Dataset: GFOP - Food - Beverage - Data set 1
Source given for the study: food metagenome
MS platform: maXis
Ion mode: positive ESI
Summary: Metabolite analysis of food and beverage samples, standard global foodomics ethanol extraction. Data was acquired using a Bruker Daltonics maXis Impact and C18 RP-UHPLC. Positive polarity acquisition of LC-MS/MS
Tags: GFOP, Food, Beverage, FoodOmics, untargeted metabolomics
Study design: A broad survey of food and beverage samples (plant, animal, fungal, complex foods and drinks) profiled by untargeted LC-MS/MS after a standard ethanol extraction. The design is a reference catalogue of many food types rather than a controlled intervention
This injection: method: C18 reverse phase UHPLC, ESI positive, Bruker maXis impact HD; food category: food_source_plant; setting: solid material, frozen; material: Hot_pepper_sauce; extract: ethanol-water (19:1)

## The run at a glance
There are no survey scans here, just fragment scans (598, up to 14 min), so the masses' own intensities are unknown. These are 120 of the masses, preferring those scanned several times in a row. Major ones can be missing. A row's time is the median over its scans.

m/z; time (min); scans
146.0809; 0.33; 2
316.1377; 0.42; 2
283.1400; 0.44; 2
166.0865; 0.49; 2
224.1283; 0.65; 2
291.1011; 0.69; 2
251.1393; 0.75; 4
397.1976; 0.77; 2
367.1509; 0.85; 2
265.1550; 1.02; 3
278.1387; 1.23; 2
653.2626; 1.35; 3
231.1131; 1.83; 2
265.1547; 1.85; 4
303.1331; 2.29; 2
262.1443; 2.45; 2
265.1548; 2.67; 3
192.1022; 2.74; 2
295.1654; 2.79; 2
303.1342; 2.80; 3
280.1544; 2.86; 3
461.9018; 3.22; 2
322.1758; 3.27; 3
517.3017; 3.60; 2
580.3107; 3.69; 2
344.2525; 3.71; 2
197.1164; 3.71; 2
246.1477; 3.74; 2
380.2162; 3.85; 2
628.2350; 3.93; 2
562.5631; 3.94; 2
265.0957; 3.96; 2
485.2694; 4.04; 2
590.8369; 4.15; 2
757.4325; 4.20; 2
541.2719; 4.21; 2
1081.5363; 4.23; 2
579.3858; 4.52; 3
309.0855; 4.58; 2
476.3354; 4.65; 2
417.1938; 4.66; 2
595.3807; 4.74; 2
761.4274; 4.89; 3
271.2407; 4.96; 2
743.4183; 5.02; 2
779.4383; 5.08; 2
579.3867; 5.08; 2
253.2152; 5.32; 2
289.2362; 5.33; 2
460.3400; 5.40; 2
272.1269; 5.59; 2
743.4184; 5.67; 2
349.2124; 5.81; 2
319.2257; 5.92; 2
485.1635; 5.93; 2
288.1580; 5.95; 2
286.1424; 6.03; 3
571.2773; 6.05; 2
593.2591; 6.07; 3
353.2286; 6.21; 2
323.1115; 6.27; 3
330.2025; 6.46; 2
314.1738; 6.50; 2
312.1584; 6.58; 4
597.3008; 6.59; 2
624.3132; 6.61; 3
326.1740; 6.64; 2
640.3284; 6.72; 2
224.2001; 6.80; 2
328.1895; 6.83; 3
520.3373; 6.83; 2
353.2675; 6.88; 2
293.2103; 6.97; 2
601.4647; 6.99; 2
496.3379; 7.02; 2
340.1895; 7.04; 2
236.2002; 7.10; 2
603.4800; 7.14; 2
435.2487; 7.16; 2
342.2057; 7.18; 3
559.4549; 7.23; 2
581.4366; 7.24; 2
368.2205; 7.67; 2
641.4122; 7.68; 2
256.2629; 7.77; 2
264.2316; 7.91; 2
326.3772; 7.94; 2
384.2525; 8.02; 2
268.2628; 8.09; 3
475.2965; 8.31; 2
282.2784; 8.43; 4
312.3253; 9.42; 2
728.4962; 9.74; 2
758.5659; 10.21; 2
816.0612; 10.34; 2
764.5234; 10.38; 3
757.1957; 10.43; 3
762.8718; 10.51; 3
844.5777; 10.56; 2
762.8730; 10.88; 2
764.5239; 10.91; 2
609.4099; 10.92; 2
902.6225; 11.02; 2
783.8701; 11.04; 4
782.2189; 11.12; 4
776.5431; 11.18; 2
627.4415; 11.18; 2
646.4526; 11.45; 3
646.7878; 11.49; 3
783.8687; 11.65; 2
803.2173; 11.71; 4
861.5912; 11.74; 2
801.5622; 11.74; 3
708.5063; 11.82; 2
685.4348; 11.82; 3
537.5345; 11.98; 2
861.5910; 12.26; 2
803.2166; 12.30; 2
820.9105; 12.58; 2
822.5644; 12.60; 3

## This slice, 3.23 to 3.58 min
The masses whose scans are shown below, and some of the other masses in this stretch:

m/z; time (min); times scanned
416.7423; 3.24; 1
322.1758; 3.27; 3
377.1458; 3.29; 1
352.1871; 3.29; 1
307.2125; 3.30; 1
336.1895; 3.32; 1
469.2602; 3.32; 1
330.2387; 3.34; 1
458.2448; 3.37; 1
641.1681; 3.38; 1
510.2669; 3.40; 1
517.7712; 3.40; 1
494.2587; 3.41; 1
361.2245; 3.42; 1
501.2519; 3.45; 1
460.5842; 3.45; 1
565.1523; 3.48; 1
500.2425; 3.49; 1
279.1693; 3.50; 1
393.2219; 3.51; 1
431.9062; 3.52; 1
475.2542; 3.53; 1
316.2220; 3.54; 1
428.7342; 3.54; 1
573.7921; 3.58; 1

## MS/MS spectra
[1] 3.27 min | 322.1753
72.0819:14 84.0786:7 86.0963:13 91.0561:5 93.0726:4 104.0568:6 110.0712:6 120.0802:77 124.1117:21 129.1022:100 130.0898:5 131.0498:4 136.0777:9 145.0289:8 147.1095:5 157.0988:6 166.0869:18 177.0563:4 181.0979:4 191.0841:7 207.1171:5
Likely formula C16H23N3O4 ([M+H]+, ion C16H24N3O4+). Confidence 0.96.
Fragment ions:
86.0963 = C5H12N+
110.0712 = C5H8N3+
120.0802 = C8H10N+
124.1117 = C8H14N+ (C8H10N2O4 lost)
129.1022 = C6H13N2O+ (C10H11NO3 lost)
145.0289 = C9H5O2+ (C7H19N3O2 lost)
191.0841 = C15H11+

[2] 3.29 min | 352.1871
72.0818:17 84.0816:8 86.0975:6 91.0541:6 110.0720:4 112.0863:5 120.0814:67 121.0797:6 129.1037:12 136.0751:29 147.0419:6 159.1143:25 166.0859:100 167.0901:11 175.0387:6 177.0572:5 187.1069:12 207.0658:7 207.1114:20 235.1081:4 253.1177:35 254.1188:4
Tentatively Val-Ser-Phe, CC(C)C(N)C(=O)NC(CO)C(=O)NC(Cc1ccccc1)C(=O)O or a related isomer (C17H25N3O5, [M+H]+). Confidence 0.59.
Fragment ions:
91.0541 = C7H7+
112.0863 = C5H10N3+
120.0814 = C8H10N+
136.0751 = C8H10NO+
166.0859 = C9H12NO2+ (C8H14N2O3 lost)
175.0387 = C10H7O3+ (C7H19N3O2 lost)
187.1069 = C8H15N2O3+ (C9H11NO2 lost)
207.1114 = C11H15N2O2+ (C6H11NO3 lost)
235.1081 = C12H15N2O3+ (C5H11NO2 lost)
253.1177 = C12H17N2O4+ (C5H9NO lost)

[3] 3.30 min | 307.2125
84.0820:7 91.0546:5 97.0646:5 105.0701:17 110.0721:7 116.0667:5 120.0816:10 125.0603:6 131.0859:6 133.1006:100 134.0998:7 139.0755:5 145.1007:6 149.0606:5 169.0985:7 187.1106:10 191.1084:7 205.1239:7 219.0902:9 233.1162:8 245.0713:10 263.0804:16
Fragments with one fitting formula: 145.1007 C11H13+, 133.1006 C10H13+, 105.0701 C8H9+, 91.0546 C7H7+. No formula scored well. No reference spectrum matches.

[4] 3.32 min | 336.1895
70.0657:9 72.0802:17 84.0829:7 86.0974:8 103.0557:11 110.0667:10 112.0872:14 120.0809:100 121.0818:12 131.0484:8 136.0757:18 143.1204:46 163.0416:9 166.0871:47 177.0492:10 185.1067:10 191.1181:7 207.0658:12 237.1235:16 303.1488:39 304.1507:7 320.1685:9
Likely formula C17H25N3O4 ([M+H]+, ion C17H26N3O4+). This scan alone may not settle the call. Confidence 0.92.
Fragment ions:
70.0657 = C4H8N+
72.0802 = C4H10N+
112.0872 = C5H10N3+
120.0809 = C8H10N+
131.0484 = C9H7O+
136.0757 = C8H10NO+
185.1067 = C12H13N2+ (C5H13NO4 lost)
191.1181 = C11H15N2O+ (C6H11NO3 lost)
237.1235 = C12H17N2O3+ (C5H9NO lost)
Possible structures for C17H25N3O4 [M+H]+ (probability):
Gly-Leu-Phe, CC(C)CC(NC(=O)CN)C(=O)NC(Cc1ccccc1)C(=O)O, p=0.13
Ala-Val-Phe, CC(N)C(=O)NC(C(=O)NC(Cc1ccccc1)C(=O)O)C(C)C, p=0.06
Val-Ala-Phe, CC(NC(=O)C(N)C(C)C)C(=O)NC(Cc1ccccc1)C(=O)O, p=0.05
Leu-Gly-Phe, CC(C)CC(N)C(=O)NCC(=O)NC(Cc1ccccc1)C(=O)O, p=0.03
not listed, p=0.73

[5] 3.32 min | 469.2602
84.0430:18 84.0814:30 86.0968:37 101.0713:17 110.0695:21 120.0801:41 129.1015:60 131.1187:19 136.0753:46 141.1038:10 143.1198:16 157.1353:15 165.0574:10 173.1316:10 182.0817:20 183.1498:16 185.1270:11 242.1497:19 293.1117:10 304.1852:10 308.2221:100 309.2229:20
Fragments with one fitting formula: 173.1316 C13H17+, 120.0801 C8H10N+, 101.0713 C4H9N2O+, 86.0968 C5H12N+, 84.0814 C5H10N+. No formula scored well. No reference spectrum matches.

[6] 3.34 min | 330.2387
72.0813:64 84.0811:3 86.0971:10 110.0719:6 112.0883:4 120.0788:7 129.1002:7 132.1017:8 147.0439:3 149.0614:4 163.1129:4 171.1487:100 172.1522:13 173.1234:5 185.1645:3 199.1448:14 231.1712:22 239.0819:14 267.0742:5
Likely formula C16H31N3O4 ([M+H]+, ion C16H32N3O4+). Confidence 0.95.
Fragment ions:
72.0813 = C4H10N+
86.0971 = C5H12N+
132.1017 = C6H14NO2+ (C10H18N2O2 lost)
171.1487 = C9H19N2O+ (C7H13NO3 lost)
231.1712 = C14H21N3+•
Possible structures for C16H31N3O4 [M+H]+ (probability):
Val-Val-Leu, CC(C)CC(NC(=O)C(NC(=O)C(N)C(C)C)C(C)C)C(=O)O, p=0.29
Val-Val-Ile, CCC(C)C(NC(=O)C(NC(=O)C(N)C(C)C)C(C)C)C(=O)O, p=0.18
not listed, p=0.53

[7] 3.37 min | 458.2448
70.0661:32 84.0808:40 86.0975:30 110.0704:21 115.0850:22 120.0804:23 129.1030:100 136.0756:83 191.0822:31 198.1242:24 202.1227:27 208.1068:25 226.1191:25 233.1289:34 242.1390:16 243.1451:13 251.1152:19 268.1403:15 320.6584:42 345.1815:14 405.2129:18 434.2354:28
Fragments with one fitting formula: 136.0756 C8H10NO+, 120.0804 C8H10N+, 110.0704 C5H8N3+, 84.0808 C5H10N+. No formula scored well. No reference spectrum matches.

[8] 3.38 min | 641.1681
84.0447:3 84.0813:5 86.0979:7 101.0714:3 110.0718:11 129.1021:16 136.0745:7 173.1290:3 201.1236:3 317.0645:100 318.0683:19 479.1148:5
Losses from the precursor: C12H20O10 to 317.0645. Fragments with one fitting formula: 129.1021 C6H13N2O+, 84.0813 C5H10N+. No formula scored well. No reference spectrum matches.

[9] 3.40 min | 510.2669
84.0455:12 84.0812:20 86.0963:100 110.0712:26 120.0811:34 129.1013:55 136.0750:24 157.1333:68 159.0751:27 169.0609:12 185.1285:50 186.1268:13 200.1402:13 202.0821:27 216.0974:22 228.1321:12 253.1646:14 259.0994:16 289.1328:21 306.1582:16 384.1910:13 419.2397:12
Fragments with one fitting formula: 159.0751 C6H11N2O3+, 157.1333 C8H17N2O+, 120.0811 C8H10N+, 86.0963 C5H12N+, 84.0812 C5H10N+. No formula scored well. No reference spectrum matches.

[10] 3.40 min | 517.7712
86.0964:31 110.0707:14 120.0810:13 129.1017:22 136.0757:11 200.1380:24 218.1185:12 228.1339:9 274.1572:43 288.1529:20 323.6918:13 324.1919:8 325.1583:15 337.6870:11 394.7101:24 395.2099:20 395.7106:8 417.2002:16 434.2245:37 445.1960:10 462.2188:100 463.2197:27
Fragments with one fitting formula: 136.0757 C8H10NO+, 120.0810 C8H10N+, 110.0707 C5H8N3+, 86.0964 C5H12N+. No formula scored well. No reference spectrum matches.

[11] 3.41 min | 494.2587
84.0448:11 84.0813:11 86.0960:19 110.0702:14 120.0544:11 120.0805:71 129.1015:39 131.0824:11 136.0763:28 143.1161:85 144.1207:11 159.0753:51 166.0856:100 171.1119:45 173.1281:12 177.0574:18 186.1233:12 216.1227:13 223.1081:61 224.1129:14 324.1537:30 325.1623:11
Likely formula C23H35N5O7 ([M+H]+, ion C23H36N5O7+). Confidence 0.96. Likely class: Polypeptides.
Fragment ions:
84.0448 = C4H6NO+
84.0813 = C5H10N+
86.0960 = C5H12N+
110.0702 = C5H8N3+
120.0544 = C6H6N3+
120.0805 = C8H10N+
129.1015 = C6H13N2O+
159.0753 = C6H11N2O3+
166.0856 = C9H12NO2+
171.1119 = C8H15N2O2+
173.1281 = C8H17N2O2+
177.0574 = C13H7N+•
186.1233 = C8H16N3O2+
223.1081 = C11H15N2O3+
324.1537 = C15H22N3O5+ (C8H14N2O2 lost)

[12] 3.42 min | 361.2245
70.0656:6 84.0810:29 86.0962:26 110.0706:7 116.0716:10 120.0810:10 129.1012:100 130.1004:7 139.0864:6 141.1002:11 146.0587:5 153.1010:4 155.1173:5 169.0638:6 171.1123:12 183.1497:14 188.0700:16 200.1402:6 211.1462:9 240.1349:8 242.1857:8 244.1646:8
Fragments with one fitting formula: 139.0864 C7H11N2O+, 120.0810 C8H10N+, 110.0706 C5H8N3+, 86.0962 C5H12N+, 84.0810 C5H10N+, 70.0656 C4H8N+. No formula scored well. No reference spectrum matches.

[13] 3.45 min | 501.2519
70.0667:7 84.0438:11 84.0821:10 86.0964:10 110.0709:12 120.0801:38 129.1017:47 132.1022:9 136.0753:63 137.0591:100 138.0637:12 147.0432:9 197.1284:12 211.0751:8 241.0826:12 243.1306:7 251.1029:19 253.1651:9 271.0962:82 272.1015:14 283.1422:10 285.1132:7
Fragments with one fitting formula: 136.0753 C8H10NO+, 132.1022 C6H14NO2+, 120.0801 C8H10N+, 86.0964 C5H12N+, 84.0438 C4H6NO+. No formula scored well. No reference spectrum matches.

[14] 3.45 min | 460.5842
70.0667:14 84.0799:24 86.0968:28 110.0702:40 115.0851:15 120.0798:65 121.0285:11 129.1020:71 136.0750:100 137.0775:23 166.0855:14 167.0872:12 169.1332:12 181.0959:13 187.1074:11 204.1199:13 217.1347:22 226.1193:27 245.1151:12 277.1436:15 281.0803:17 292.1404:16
Fragments with one fitting formula: 169.1332 C9H17N2O+, 129.1020 C6H13N2O+, 120.0798 C8H10N+, 110.0702 C5H8N3+, 86.0968 C5H12N+, 84.0799 C5H10N+. No formula scored well. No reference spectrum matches.

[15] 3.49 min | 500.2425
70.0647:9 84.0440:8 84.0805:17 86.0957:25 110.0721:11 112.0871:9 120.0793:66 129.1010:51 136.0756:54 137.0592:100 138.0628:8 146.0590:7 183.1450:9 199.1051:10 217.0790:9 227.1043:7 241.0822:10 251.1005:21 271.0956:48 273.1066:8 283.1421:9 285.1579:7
Fragments with one fitting formula: 136.0756 C8H10NO+, 86.0957 C5H12N+, 84.0805 C5H10N+, 84.0440 C4H6NO+, 70.0647 C4H8N+. No formula scored well. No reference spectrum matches.

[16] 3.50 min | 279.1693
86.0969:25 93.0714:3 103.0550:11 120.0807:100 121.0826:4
Tentatively H-Phe-Leu-OH, CC(C)CC(NC(=O)C(N)Cc1ccccc1)C(=O)O or a related isomer (C15H22N2O3, [M+H]+). Confidence 0.54.
Fragment ions:
86.0969 = C5H12N+ (C10H11NO3 lost)
120.0807 = C8H10N+ (C7H13NO3 lost)

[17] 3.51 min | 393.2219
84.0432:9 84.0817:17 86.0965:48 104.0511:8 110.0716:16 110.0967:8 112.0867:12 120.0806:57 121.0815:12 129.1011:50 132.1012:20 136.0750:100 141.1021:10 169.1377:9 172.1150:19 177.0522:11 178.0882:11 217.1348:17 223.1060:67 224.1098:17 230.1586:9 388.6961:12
Fragments with one fitting formula: 141.1021 C7H13N2O+, 120.0806 C8H10N+, 110.0967 C7H12N+, 86.0965 C5H12N+, 84.0432 C4H6NO+. No formula scored well. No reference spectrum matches.

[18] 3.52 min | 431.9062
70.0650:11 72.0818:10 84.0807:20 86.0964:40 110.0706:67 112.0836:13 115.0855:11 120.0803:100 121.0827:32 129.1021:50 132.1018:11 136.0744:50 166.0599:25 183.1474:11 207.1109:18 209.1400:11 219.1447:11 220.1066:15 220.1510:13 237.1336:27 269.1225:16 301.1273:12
Fragments with one fitting formula: 132.1018 C6H14NO2+, 129.1021 C6H13N2O+, 120.0803 C8H10N+, 115.0855 C5H11N2O+, 110.0706 C5H8N3+, 86.0964 C5H12N+, 84.0807 C5H10N+, 70.0650 C4H8N+. No formula scored well. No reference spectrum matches.

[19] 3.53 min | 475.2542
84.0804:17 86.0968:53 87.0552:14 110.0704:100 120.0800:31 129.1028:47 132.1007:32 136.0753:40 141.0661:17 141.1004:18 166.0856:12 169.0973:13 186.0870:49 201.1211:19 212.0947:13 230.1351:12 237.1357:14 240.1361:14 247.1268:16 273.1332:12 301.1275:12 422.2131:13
Fragments with one fitting formula: 120.0800 C8H10N+, 110.0704 C5H8N3+, 87.0552 C3H7N2O+, 86.0968 C5H12N+, 84.0804 C5H10N+. No formula scored well. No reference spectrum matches.

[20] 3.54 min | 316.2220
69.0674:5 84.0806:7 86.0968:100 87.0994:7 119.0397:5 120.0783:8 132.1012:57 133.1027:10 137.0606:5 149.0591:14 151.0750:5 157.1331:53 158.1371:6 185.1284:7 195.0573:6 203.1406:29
Likely formula C15H29N3O4 ([M+H]+, ion C15H30N3O4+). Confidence 0.96.
Fragment ions:
84.0806 = C5H10N+
86.0968 = C5H12N+
132.1012 = C6H14NO2+ (C9H16N2O2 lost)
149.0591 = C9H9O2+
151.0750 = C9H11O2+
157.1331 = C8H17N2O+ (C7H13NO3 lost)
185.1284 = C9H17N2O2+ (C6H13NO2 lost)
203.1406 = C12H17N3+•
Possible structures for C15H29N3O4 [M+H]+ (probability):
Leu-Ala-Leu, CC(C)CC(N)C(=O)NC(C)C(=O)NC(CC(C)C)C(=O)O, p=0.13
not listed, p=0.87

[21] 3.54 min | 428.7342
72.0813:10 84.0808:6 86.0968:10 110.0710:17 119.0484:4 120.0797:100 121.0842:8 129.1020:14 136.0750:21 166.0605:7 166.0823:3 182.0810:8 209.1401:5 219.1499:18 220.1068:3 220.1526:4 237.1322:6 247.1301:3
Fragments with one fitting formula: 129.1020 C6H13N2O+, 120.0797 C8H10N+, 86.0968 C5H12N+, 84.0808 C5H10N+, 72.0813 C4H10N+. No formula scored well. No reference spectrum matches.

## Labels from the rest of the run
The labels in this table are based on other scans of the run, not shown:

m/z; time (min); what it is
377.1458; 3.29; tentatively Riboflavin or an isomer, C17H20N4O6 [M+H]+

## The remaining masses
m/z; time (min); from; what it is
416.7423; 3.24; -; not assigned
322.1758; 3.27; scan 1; probably C16H23N3O4 [M+H]+
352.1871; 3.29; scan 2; tentatively Val-Ser-Phe or an isomer, C17H25N3O5 [M+H]+
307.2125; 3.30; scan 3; not assigned
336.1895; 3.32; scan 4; probably C17H25N3O4 [M+H]+
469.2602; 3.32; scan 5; not assigned
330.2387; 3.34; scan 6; probably C16H31N3O4 [M+H]+
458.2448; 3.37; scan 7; not assigned
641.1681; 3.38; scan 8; not assigned
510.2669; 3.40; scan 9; not assigned
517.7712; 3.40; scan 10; not assigned
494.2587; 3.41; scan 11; probably C23H35N5O7 [M+H]+
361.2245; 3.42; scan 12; not assigned
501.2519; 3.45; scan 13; not assigned
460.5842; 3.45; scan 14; not assigned
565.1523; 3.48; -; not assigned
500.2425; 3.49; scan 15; not assigned
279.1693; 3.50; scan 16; tentatively H-Phe-Leu-OH or an isomer, C15H22N2O3 [M+H]+
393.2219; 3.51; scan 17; not assigned
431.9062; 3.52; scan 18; not assigned
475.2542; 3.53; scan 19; not assigned
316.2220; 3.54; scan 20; probably C15H29N3O4 [M+H]+
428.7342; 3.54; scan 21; not assigned
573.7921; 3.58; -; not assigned